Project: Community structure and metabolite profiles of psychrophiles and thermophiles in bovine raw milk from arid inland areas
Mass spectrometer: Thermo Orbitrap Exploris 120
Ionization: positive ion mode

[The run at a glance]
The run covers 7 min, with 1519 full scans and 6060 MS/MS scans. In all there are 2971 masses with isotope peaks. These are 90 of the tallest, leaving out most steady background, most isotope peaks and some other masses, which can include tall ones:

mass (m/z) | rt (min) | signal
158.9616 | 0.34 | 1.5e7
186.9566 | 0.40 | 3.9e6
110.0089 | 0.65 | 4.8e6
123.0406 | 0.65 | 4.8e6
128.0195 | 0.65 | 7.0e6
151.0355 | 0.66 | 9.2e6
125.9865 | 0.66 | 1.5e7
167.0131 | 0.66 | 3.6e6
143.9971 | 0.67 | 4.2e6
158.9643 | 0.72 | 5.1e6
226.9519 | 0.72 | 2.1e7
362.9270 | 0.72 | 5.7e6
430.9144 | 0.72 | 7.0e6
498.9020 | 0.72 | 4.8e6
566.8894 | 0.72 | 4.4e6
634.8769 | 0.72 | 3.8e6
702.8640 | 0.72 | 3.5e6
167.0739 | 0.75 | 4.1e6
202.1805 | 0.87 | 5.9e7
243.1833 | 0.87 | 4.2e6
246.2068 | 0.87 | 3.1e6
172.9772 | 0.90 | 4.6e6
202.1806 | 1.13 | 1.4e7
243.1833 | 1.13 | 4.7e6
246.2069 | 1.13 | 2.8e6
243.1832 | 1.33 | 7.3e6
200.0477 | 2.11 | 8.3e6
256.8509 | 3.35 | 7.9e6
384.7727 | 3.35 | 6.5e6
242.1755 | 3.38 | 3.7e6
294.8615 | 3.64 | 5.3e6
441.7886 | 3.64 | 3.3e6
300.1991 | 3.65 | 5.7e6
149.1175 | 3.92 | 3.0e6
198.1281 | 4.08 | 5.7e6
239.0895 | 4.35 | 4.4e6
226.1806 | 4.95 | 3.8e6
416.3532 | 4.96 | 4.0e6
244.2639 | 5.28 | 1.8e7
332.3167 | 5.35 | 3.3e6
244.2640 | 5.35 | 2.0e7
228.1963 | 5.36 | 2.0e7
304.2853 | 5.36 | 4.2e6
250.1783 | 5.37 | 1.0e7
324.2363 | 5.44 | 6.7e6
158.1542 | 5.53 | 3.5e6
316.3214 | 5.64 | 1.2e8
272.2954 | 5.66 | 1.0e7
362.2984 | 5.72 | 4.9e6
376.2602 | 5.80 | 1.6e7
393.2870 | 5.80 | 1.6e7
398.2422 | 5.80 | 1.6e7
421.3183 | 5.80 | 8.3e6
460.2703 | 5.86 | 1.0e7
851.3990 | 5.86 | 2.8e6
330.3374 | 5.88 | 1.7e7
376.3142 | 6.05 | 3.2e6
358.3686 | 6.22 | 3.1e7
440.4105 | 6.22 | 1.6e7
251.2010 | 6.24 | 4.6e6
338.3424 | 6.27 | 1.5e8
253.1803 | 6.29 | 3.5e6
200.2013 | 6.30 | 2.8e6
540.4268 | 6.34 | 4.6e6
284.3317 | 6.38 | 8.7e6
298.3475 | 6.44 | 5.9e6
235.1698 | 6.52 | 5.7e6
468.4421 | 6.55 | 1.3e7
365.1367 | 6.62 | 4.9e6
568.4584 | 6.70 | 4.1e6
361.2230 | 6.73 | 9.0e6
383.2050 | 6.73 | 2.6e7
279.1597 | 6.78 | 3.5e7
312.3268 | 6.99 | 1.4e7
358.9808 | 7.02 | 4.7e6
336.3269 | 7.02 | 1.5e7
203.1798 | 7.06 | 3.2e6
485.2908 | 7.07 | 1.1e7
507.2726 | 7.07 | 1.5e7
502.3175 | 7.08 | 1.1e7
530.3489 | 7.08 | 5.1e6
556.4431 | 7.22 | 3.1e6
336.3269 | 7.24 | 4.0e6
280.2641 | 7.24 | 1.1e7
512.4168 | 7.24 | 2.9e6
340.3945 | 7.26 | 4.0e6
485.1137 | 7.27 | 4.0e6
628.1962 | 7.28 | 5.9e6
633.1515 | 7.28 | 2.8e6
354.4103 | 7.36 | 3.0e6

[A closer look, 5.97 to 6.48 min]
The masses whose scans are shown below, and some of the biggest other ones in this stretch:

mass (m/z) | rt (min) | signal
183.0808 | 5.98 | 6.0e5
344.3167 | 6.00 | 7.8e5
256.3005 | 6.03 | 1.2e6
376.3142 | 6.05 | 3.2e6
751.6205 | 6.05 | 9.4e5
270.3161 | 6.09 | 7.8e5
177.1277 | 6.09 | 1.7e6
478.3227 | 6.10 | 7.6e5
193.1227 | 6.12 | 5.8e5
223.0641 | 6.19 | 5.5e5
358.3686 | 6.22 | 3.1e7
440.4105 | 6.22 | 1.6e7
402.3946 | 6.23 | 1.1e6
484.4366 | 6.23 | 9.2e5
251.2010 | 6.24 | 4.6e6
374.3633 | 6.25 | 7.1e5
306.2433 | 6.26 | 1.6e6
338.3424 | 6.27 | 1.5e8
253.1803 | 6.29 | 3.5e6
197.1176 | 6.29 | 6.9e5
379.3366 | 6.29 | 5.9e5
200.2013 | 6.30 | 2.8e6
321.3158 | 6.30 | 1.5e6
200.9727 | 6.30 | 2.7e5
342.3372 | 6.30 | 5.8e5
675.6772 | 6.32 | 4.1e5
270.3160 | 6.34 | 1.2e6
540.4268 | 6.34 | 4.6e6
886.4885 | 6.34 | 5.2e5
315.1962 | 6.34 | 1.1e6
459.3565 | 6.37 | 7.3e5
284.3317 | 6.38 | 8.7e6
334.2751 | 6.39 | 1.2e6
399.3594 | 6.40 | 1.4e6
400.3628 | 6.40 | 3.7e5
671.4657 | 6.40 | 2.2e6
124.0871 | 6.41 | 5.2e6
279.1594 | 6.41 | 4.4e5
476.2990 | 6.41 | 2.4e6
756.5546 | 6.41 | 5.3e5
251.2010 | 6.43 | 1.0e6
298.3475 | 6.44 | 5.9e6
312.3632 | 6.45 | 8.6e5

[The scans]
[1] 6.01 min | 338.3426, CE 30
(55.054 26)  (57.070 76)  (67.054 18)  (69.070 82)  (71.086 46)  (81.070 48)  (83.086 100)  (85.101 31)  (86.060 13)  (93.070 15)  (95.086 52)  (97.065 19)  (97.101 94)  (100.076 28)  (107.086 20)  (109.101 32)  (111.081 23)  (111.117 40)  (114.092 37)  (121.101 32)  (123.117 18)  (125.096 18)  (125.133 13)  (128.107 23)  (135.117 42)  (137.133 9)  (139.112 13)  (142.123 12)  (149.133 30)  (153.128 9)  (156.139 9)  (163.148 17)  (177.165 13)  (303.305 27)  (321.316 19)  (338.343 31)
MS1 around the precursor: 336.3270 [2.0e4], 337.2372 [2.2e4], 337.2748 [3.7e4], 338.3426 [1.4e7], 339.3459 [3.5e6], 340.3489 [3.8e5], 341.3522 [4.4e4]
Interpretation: Likely formula C22H43NO ([M+H]+, ion C22H44NO+).
Peak assignments:
  m/z 55.054 C4H7+
  m/z 57.070 C4H9+
  m/z 67.054 C5H7+
  m/z 69.070 C5H9+
  m/z 71.086 C5H11+
  m/z 81.070 C6H9+
  m/z 83.086 C6H11+
  m/z 85.101 C6H13+
  m/z 86.060 C4H8NO+
  m/z 93.070 C7H9+
  m/z 95.086 C7H11+
  m/z 97.065 C6H9O+
  m/z 97.101 C7H13+
  m/z 100.076 C5H10NO+
  m/z 107.086 C8H11+
  m/z 109.101 C8H13+
  m/z 111.081 C7H11O+
  m/z 111.117 C8H15+
  m/z 114.092 C6H12NO+
  m/z 121.101 C9H13+
  m/z 123.117 C9H15+
  m/z 125.096 C8H13O+
  m/z 125.133 C9H17+
  m/z 128.107 C7H14NO+
  m/z 135.117 C10H15+
  m/z 137.133 C10H17+
  m/z 139.112 C9H15O+
  m/z 142.123 C8H16NO+
  m/z 149.133 C11H17+
  m/z 153.128 C10H17O+
  m/z 156.139 C9H18NO+
  m/z 163.148 C12H19+
  m/z 177.165 C13H21+
  m/z 303.305 C22H39+ (loss of H2O + NH3)
  m/z 321.316 C22H41O+ (loss of NH3)
  m/z 338.343 C22H44NO+ precursor

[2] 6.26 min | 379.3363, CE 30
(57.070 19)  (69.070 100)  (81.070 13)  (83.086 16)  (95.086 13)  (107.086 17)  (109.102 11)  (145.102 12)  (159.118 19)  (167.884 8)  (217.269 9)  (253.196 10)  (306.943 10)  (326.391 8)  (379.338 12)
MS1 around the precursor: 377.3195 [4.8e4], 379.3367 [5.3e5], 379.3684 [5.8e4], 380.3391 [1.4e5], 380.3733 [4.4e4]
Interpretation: Ion formula C28H43+; adduct and structure open.
Peak assignments:
  m/z 57.070 C4H9+
  m/z 69.070 C5H9+
  m/z 81.070 C6H9+
  m/z 83.086 C6H11+
  m/z 95.086 C7H11+
  m/z 107.086 C8H11+
  m/z 109.102 C8H13+
  m/z 145.102 C11H13+
  m/z 159.118 C12H15+
  m/z 253.196 C19H25+
  m/z 379.338 C28H43+ precursor

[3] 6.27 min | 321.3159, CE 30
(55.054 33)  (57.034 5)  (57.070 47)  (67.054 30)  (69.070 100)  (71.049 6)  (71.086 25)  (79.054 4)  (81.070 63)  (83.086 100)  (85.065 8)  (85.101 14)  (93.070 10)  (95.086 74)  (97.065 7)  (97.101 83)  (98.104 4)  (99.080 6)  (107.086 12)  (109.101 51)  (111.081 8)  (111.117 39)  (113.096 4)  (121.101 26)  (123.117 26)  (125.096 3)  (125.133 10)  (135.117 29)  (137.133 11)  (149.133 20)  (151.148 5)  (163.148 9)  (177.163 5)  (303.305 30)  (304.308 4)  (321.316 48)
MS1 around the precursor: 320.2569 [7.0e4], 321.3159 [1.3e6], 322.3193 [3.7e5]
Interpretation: This mass peaks at the same time as that of scan 1, and the two masses fit one molecule, C22H43NO, as [M+H]+ there and [M+H-NH3]+ here. So this ion is probably C22H41O+.
Peak assignments:
  m/z 55.054 C4H7+
  m/z 57.034 C3H5O+
  m/z 57.070 C4H9+
  m/z 67.054 C5H7+
  m/z 69.070 C5H9+
  m/z 71.049 C4H7O+
  m/z 71.086 C5H11+
  m/z 79.054 C6H7+
  m/z 81.070 C6H9+
  m/z 83.086 C6H11+
  m/z 85.065 C5H9O+
  m/z 85.101 C6H13+
  m/z 93.070 C7H9+
  m/z 95.086 C7H11+
  m/z 97.065 C6H9O+
  m/z 97.101 C7H13+
  m/z 99.080 C6H11O+
  m/z 107.086 C8H11+
  m/z 109.101 C8H13+
  m/z 111.081 C7H11O+
  m/z 111.117 C8H15+
  m/z 113.096 C7H13O+
  m/z 121.101 C9H13+
  m/z 123.117 C9H15+
  m/z 125.133 C9H17+
  m/z 135.117 C10H15+
  m/z 137.133 C10H17+
  m/z 149.133 C11H17+
  m/z 151.148 C11H19+
  m/z 163.148 C12H19+
  m/z 177.163 C13H21+
  m/z 303.305 C22H39+ (loss of H2O)
  m/z 321.316 C22H41O+ precursor

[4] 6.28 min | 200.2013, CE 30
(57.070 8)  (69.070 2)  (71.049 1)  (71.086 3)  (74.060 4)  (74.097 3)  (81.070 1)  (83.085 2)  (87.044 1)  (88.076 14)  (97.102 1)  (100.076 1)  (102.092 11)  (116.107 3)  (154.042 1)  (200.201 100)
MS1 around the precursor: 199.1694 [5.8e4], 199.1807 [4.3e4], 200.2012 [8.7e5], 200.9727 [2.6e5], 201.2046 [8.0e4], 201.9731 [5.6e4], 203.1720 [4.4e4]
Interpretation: [M+H]+ of C12H25NO; probably Dodecanamide, CCCCCCCCCCCC(N)=O or a near isomer. Class: Fatty Acyls.
Peak assignments:
  m/z 57.070 C4H9+
  m/z 69.070 C5H9+
  m/z 71.049 C4H7O+
  m/z 71.086 C5H11+
  m/z 74.060 C3H8NO+
  m/z 74.097 C4H12N+
  m/z 81.070 C6H9+
  m/z 83.085 C6H11+
  m/z 88.076 C4H10NO+
  m/z 97.102 C7H13+
  m/z 100.076 C5H10NO+
  m/z 102.092 C5H12NO+ (loss of C7H14)
  m/z 116.107 C6H14NO+ (loss of C6H12)
  m/z 200.201 C12H26NO+ precursor

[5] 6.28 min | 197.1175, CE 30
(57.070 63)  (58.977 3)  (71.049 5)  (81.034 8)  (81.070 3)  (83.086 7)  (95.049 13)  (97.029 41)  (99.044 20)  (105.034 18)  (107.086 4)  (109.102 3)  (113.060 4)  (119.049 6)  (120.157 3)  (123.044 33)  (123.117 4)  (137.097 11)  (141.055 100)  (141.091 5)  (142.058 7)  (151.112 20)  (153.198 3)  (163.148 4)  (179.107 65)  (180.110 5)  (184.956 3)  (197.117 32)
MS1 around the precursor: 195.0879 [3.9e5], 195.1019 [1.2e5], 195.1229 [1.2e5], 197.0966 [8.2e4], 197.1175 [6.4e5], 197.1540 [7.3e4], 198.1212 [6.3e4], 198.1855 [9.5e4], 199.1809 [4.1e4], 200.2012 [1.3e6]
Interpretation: Ion formula C11H17O3+; adduct and structure open.
Peak assignments:
  m/z 57.070 C4H9+
  m/z 71.049 C4H7O+
  m/z 81.034 C5H5O+
  m/z 83.086 C6H11+
  m/z 95.049 C6H7O+
  m/z 97.029 C5H5O2+
  m/z 99.044 C5H7O2+ (loss of C6H10O)
  m/z 105.034 C7H5O+
  m/z 113.060 C6H9O2+ (loss of C5H8O)
  m/z 119.049 C8H7O+
  m/z 123.044 C7H7O2+ (loss of C4H10O)
  m/z 123.117 C9H15+ (loss of C2H2O3)
  m/z 137.097 C9H13O+ (loss of C2H4O2)
  m/z 141.055 C7H9O3+ (loss of C4H8)
  m/z 141.091 C8H13O2+ (loss of C3H4O)
  m/z 151.112 C10H15O+ (loss of CH2O2)
  m/z 179.107 C11H15O2+ (loss of H2O)
  m/z 197.117 C11H17O3+ precursor

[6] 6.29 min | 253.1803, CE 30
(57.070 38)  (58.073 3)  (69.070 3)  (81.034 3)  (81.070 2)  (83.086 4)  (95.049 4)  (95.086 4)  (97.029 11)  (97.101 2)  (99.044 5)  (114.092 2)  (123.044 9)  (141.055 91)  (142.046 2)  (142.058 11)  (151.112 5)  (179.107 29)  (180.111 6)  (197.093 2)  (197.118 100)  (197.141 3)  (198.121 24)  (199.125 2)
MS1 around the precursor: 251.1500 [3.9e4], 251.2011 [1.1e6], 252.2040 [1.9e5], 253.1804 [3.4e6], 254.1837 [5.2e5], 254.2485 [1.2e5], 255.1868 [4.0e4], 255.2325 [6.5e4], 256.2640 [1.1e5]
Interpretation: Likely formula C15H24O3 ([M+H]+, ion C15H25O3+).
Peak assignments:
  m/z 57.070 C4H9+
  m/z 83.086 C6H11+
  m/z 95.049 C6H7O+
  m/z 97.029 C5H5O2+
  m/z 99.044 C5H7O2+
  m/z 123.044 C7H7O2+
  m/z 141.055 C7H9O3+
  m/z 151.112 C10H15O+
  m/z 179.107 C11H15O2+ (loss of C4H10O)
  m/z 197.118 C11H17O3+ (loss of C4H8)
Candidates for C15H24O3 [M+H]+, with the chance of each:
  5,7-ditert-butyl-8-oxabicyclo[3.2.1]octane-3,6-dione, CC(C)(C)C1C(=O)C2(C(C)(C)C)CC(=O)CC1O2 0.09
  CC(C)(C)CC(=O)C=CC=CC(=O)OC(C)(C)C (in silico) 0.04
  other 0.87

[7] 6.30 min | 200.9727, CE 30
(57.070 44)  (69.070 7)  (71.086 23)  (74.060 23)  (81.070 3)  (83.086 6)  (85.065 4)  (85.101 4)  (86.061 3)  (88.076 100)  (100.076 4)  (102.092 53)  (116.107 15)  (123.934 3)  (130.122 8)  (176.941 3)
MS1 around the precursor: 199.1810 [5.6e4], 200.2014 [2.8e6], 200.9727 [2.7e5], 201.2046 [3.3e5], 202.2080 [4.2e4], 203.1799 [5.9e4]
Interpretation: No confident formula. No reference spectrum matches. The spectrum may be mixed.

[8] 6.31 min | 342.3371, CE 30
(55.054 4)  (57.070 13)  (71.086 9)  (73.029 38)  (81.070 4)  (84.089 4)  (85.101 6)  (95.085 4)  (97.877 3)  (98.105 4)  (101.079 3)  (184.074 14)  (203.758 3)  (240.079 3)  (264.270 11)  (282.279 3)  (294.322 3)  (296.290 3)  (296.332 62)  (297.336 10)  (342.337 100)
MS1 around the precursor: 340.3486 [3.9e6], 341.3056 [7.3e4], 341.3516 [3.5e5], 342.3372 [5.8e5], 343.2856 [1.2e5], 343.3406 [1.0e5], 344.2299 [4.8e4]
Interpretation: [M+H]+ of C21H43NO2; a weak lead is 2-(octadecylamino)propanoic acid, CCCCCCCCCCCCCCCCCCNC(C)C(=O)O or something close to it. Class: Carboxylic acids and derivatives.
Peak assignments:
  m/z 55.054 C4H7+
  m/z 57.070 C4H9+
  m/z 71.086 C5H11+
  m/z 73.029 C3H5O2+
  m/z 81.070 C6H9+
  m/z 85.101 C6H13+
  m/z 95.085 C7H11+
  m/z 264.270 C18H34N+
  m/z 282.279 C18H36NO+ (loss of C3H8O)
  m/z 296.332 C20H42N+ (loss of CH2O2)
  m/z 342.337 C21H44NO2+ precursor

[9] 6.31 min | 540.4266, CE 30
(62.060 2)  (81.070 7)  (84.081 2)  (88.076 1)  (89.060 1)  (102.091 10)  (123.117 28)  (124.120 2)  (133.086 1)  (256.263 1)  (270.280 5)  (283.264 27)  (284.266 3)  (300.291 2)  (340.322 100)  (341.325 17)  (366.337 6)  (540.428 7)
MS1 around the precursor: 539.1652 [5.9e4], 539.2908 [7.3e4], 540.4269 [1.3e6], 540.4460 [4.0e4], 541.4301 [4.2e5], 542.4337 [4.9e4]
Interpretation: Ion formula C31H58NO6+; adduct and structure open.
Peak assignments:
  m/z 81.070 C6H9+
  m/z 102.091 C5H12NO+
  m/z 123.117 C9H15+
  m/z 270.280 C17H36NO+
  m/z 283.264 C18H35O2+
  m/z 340.322 C21H42NO2+
  m/z 366.337 C23H44NO2+
  m/z 540.428 C31H58NO6+ precursor

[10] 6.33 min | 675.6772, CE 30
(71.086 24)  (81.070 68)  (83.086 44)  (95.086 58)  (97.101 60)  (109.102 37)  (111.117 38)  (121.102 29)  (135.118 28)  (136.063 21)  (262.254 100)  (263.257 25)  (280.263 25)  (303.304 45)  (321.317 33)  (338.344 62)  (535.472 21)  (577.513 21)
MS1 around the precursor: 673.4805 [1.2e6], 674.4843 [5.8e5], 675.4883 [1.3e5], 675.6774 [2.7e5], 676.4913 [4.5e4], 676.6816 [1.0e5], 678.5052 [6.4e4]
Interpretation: This mass peaks at the same time as that of scan 1, and together they fit one molecule, C22H43NO, as [M+H]+ there and [2M+H]+ here. So this ion is probably C44H87N2O2+.
Peak assignments:
  m/z 71.086 C5H11+
  m/z 81.070 C6H9+
  m/z 83.086 C6H11+
  m/z 95.086 C7H11+
  m/z 97.101 C7H13+
  m/z 109.102 C8H13+
  m/z 111.117 C8H15+
  m/z 121.102 C9H13+
  m/z 135.118 C10H15+
  m/z 262.254 C18H32N+

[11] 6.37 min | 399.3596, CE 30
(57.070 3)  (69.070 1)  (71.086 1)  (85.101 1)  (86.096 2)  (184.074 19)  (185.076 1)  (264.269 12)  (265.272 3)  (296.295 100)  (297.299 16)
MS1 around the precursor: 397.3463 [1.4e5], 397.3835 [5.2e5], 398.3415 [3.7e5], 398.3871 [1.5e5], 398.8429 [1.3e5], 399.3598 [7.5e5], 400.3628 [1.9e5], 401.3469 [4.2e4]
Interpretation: [M+H]+ of C23H46N2O3; probably pendecamaine, CCCCCCCCCCCCCCCC(=O)NCCC[N+](C)(C)CC(=O)[O-] or a near isomer.
Peak assignments:
  m/z 264.269 C18H34N+
  m/z 296.295 C19H38NO+

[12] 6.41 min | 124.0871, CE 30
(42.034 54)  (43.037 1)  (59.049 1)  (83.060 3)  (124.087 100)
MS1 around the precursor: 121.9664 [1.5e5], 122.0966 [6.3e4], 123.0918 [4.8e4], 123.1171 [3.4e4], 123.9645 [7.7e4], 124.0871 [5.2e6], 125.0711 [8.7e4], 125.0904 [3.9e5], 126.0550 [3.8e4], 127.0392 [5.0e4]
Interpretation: Likely formula C6H9N3 ([M+H]+, ion C6H10N3+).
Peak assignments:
  m/z 42.034 C2H4N+ (loss of C4H6N2)
  m/z 83.060 C4H7N2+ (loss of C2H3N)
  m/z 124.087 C6H10N3+ precursor
Candidates for C6H9N3 [M+H]+, with the chance of each:
  2,4,6-trimethyl-1,3,5-triazine, Cc1nc(C)nc(C)n1 0.43
  3,3'-Iminobispropanenitrile, N#CCCNCCC#N 0.10
  2,5-dimethylpyrimidin-4-amine, Cc1ncc(C)c(N)n1 0.03
  other 0.44

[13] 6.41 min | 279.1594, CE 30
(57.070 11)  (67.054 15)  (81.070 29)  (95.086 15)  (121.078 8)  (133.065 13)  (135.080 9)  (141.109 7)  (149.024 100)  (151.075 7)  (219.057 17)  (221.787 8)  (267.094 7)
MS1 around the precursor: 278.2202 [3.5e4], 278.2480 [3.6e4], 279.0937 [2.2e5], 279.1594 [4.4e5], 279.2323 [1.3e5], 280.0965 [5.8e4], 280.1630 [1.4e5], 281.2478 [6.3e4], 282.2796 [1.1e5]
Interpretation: Ion formula C16H23O4+; adduct and structure open. Class: Benzene and substituted derivatives.
Peak assignments:
  m/z 57.070 C4H9+
  m/z 67.054 C5H7+
  m/z 81.070 C6H9+
  m/z 95.086 C7H11+
  m/z 133.065 C9H9O+
  m/z 135.080 C9H11O+
  m/z 149.024 C8H5O3+
  m/z 151.075 C9H11O2+

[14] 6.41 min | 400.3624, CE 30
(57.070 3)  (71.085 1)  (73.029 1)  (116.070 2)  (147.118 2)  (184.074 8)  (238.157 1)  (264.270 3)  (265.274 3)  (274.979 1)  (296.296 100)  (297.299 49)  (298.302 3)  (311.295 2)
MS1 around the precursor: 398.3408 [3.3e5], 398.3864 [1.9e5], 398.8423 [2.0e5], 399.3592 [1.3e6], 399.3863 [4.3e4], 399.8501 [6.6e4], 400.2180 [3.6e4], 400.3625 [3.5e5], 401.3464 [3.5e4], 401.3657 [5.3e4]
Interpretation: [M+H]+ of C23H46N2O3; probably pendecamaine, CCCCCCCCCCCCCCCC(=O)NCCC[N+](C)(C)CC(=O)[O-] or a near isomer. What was isolated is the M+1 isotope of that ion.

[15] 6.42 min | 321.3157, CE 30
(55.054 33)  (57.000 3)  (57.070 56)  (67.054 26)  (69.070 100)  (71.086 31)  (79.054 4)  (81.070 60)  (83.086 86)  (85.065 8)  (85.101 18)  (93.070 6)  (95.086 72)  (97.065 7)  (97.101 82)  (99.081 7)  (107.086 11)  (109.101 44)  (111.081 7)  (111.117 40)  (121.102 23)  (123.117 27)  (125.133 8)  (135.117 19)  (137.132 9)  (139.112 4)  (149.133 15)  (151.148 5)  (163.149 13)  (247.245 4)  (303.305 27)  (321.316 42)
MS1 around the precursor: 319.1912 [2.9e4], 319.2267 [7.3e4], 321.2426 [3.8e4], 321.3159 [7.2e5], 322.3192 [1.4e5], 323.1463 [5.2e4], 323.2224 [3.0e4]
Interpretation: This mass peaks at the same time as that of scan 1, and together they fit one molecule, C22H43NO, as [M+H]+ there and [M+H-NH3]+ here. The ion is then C22H41O+.
Peak assignments:
  m/z 55.054 C4H7+
  m/z 57.070 C4H9+
  m/z 67.054 C5H7+
  m/z 69.070 C5H9+
  m/z 71.086 C5H11+
  m/z 81.070 C6H9+
  m/z 83.086 C6H11+
  m/z 85.065 C5H9O+
  m/z 85.101 C6H13+
  m/z 93.070 C7H9+
  m/z 95.086 C7H11+
  m/z 97.065 C6H9O+
  m/z 97.101 C7H13+
  m/z 99.081 C6H11O+
  m/z 107.086 C8H11+
  m/z 109.101 C8H13+
  m/z 111.081 C7H11O+
  m/z 111.117 C8H15+
  m/z 121.102 C9H13+
  m/z 123.117 C9H15+
  m/z 125.133 C9H17+
  m/z 135.117 C10H15+
  m/z 137.132 C10H17+
  m/z 149.133 C11H17+
  m/z 151.148 C11H19+
  m/z 163.149 C12H19+
  m/z 303.305 C22H39+ (loss of H2O)
  m/z 321.316 C22H41O+ precursor

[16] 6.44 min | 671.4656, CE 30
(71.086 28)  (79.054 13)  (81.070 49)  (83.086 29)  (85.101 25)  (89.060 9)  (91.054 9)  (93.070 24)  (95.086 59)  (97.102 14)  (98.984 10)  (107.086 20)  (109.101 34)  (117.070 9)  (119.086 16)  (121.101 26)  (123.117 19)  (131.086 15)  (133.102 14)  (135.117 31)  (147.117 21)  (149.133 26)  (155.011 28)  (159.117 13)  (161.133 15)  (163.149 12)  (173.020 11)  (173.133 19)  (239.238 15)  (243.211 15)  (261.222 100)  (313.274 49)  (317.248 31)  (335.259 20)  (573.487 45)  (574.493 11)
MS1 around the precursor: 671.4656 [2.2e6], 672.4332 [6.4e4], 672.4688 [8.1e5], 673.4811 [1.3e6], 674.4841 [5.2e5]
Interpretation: Likely formula C37H67O8P ([M+H]+, ion C37H68O8P+). Class: Glycerophospholipids.
Peak assignments:
  m/z 71.086 C5H11+
  m/z 79.054 C6H7+
  m/z 81.070 C6H9+
  m/z 83.086 C6H11+
  m/z 85.101 C6H13+
  m/z 91.054 C7H7+
  m/z 93.070 C7H9+
  m/z 95.086 C7H11+
  m/z 97.102 C7H13+
  m/z 98.984 H4O4P+
  m/z 107.086 C8H11+
  m/z 109.101 C8H13+
  m/z 117.070 C9H9+
  m/z 119.086 C9H11+
  m/z 121.101 C9H13+
  m/z 123.117 C9H15+
  m/z 131.086 C10H11+
  m/z 133.102 C10H13+
  m/z 135.117 C10H15+
  m/z 147.117 C11H15+
  m/z 149.133 C11H17+
  m/z 155.011 C3H8O5P+
  m/z 159.117 C12H15+
  m/z 161.133 C12H17+
  m/z 163.149 C12H19+
  m/z 173.020 C3H10O6P+
  m/z 173.133 C13H17+
  m/z 239.238 C16H31O+
  m/z 243.211 C18H27+
  m/z 261.222 C18H29O+
  m/z 313.274 C19H37O3+
  m/z 317.248 C21H33O2+
  m/z 335.259 C21H35O3+

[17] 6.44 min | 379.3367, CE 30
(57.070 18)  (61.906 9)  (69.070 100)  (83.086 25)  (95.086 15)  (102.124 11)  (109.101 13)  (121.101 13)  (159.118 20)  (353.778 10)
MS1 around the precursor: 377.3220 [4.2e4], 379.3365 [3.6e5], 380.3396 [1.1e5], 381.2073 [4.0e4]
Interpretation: Ion formula C28H43+; adduct and structure open.
Peak assignments:
  m/z 57.070 C4H9+
  m/z 69.070 C5H9+
  m/z 83.086 C6H11+
  m/z 95.086 C7H11+
  m/z 109.101 C8H13+
  m/z 121.101 C9H13+
  m/z 159.118 C12H15+

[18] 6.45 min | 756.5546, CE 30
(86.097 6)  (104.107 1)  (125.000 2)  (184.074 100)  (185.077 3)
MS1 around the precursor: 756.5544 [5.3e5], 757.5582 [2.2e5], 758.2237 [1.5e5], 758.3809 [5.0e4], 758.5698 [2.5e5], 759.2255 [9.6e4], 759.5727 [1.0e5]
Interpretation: Lipid: PC 34:3 (C42H78NO8P, [M+H]+).
Peak assignments:
  m/z 86.097 C5H12N+
  m/z 184.074 C5H15NO4P+

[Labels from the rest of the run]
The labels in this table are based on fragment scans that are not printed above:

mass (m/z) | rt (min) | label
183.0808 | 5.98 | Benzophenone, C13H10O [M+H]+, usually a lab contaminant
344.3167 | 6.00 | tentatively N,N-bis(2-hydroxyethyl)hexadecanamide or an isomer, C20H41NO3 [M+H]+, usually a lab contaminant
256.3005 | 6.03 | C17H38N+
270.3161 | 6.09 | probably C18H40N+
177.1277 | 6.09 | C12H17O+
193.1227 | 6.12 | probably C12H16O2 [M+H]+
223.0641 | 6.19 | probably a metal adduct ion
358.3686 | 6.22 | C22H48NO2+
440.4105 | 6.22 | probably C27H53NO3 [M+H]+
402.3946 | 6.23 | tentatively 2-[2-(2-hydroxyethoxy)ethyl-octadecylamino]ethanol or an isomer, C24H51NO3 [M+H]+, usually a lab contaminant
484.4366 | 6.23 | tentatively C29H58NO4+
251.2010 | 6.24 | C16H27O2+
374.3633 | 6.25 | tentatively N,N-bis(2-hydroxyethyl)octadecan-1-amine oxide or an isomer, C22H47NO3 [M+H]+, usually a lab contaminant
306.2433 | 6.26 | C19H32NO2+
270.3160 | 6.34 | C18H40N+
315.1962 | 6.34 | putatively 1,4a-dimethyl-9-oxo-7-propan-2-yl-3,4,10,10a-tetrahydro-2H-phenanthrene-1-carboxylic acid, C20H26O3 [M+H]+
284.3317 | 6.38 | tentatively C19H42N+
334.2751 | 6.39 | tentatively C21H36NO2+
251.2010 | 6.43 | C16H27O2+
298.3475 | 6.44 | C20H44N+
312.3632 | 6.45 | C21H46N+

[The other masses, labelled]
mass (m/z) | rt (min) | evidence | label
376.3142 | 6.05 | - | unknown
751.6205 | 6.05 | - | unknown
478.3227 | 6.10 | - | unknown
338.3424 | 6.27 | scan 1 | probably C22H43NO [M+H]+
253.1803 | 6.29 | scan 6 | probably C15H24O3 [M+H]+
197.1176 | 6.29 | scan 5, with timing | C11H17O3+, probably an in-source fragment of the molecule that gives 253.1803 (C15H24O3)
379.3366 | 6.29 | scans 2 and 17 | C28H43+
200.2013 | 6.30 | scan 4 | likely Dodecanamide or an isomer, C12H25NO [M+H]+, usually a lab contaminant
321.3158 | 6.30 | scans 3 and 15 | C22H41O+
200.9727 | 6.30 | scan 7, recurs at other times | unknown (perhaps background, or a peak's tail)
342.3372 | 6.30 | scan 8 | tentatively 2-(octadecylamino)propanoic acid or an isomer, C21H43NO2 [M+H]+
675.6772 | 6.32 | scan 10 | tentatively C44H87N2O2+
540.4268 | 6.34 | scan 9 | C31H58NO6+
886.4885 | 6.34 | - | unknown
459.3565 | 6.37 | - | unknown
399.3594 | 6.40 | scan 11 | likely pendecamaine or an isomer, C23H46N2O3 [M+H]+, usually a lab contaminant
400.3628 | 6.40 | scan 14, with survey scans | probably an isotope peak of 399.3594
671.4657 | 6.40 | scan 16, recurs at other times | probably C37H67O8P [M+H]+ (perhaps background, or a peak's tail)
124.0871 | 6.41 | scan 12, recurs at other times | probably C6H9N3 [M+H]+ (perhaps background, or a peak's tail)
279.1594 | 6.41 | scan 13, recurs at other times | C16H23O4+ (perhaps background, or a peak's tail)
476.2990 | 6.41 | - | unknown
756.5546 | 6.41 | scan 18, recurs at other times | PC 34:3, C42H78NO8P [M+H]+ (perhaps background, or a peak's tail)

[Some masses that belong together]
- At 6.29 min, 2 masses probably come from one molecule, C15H24O3: 253.1803 [M+H]+ and 197.1176 fragment.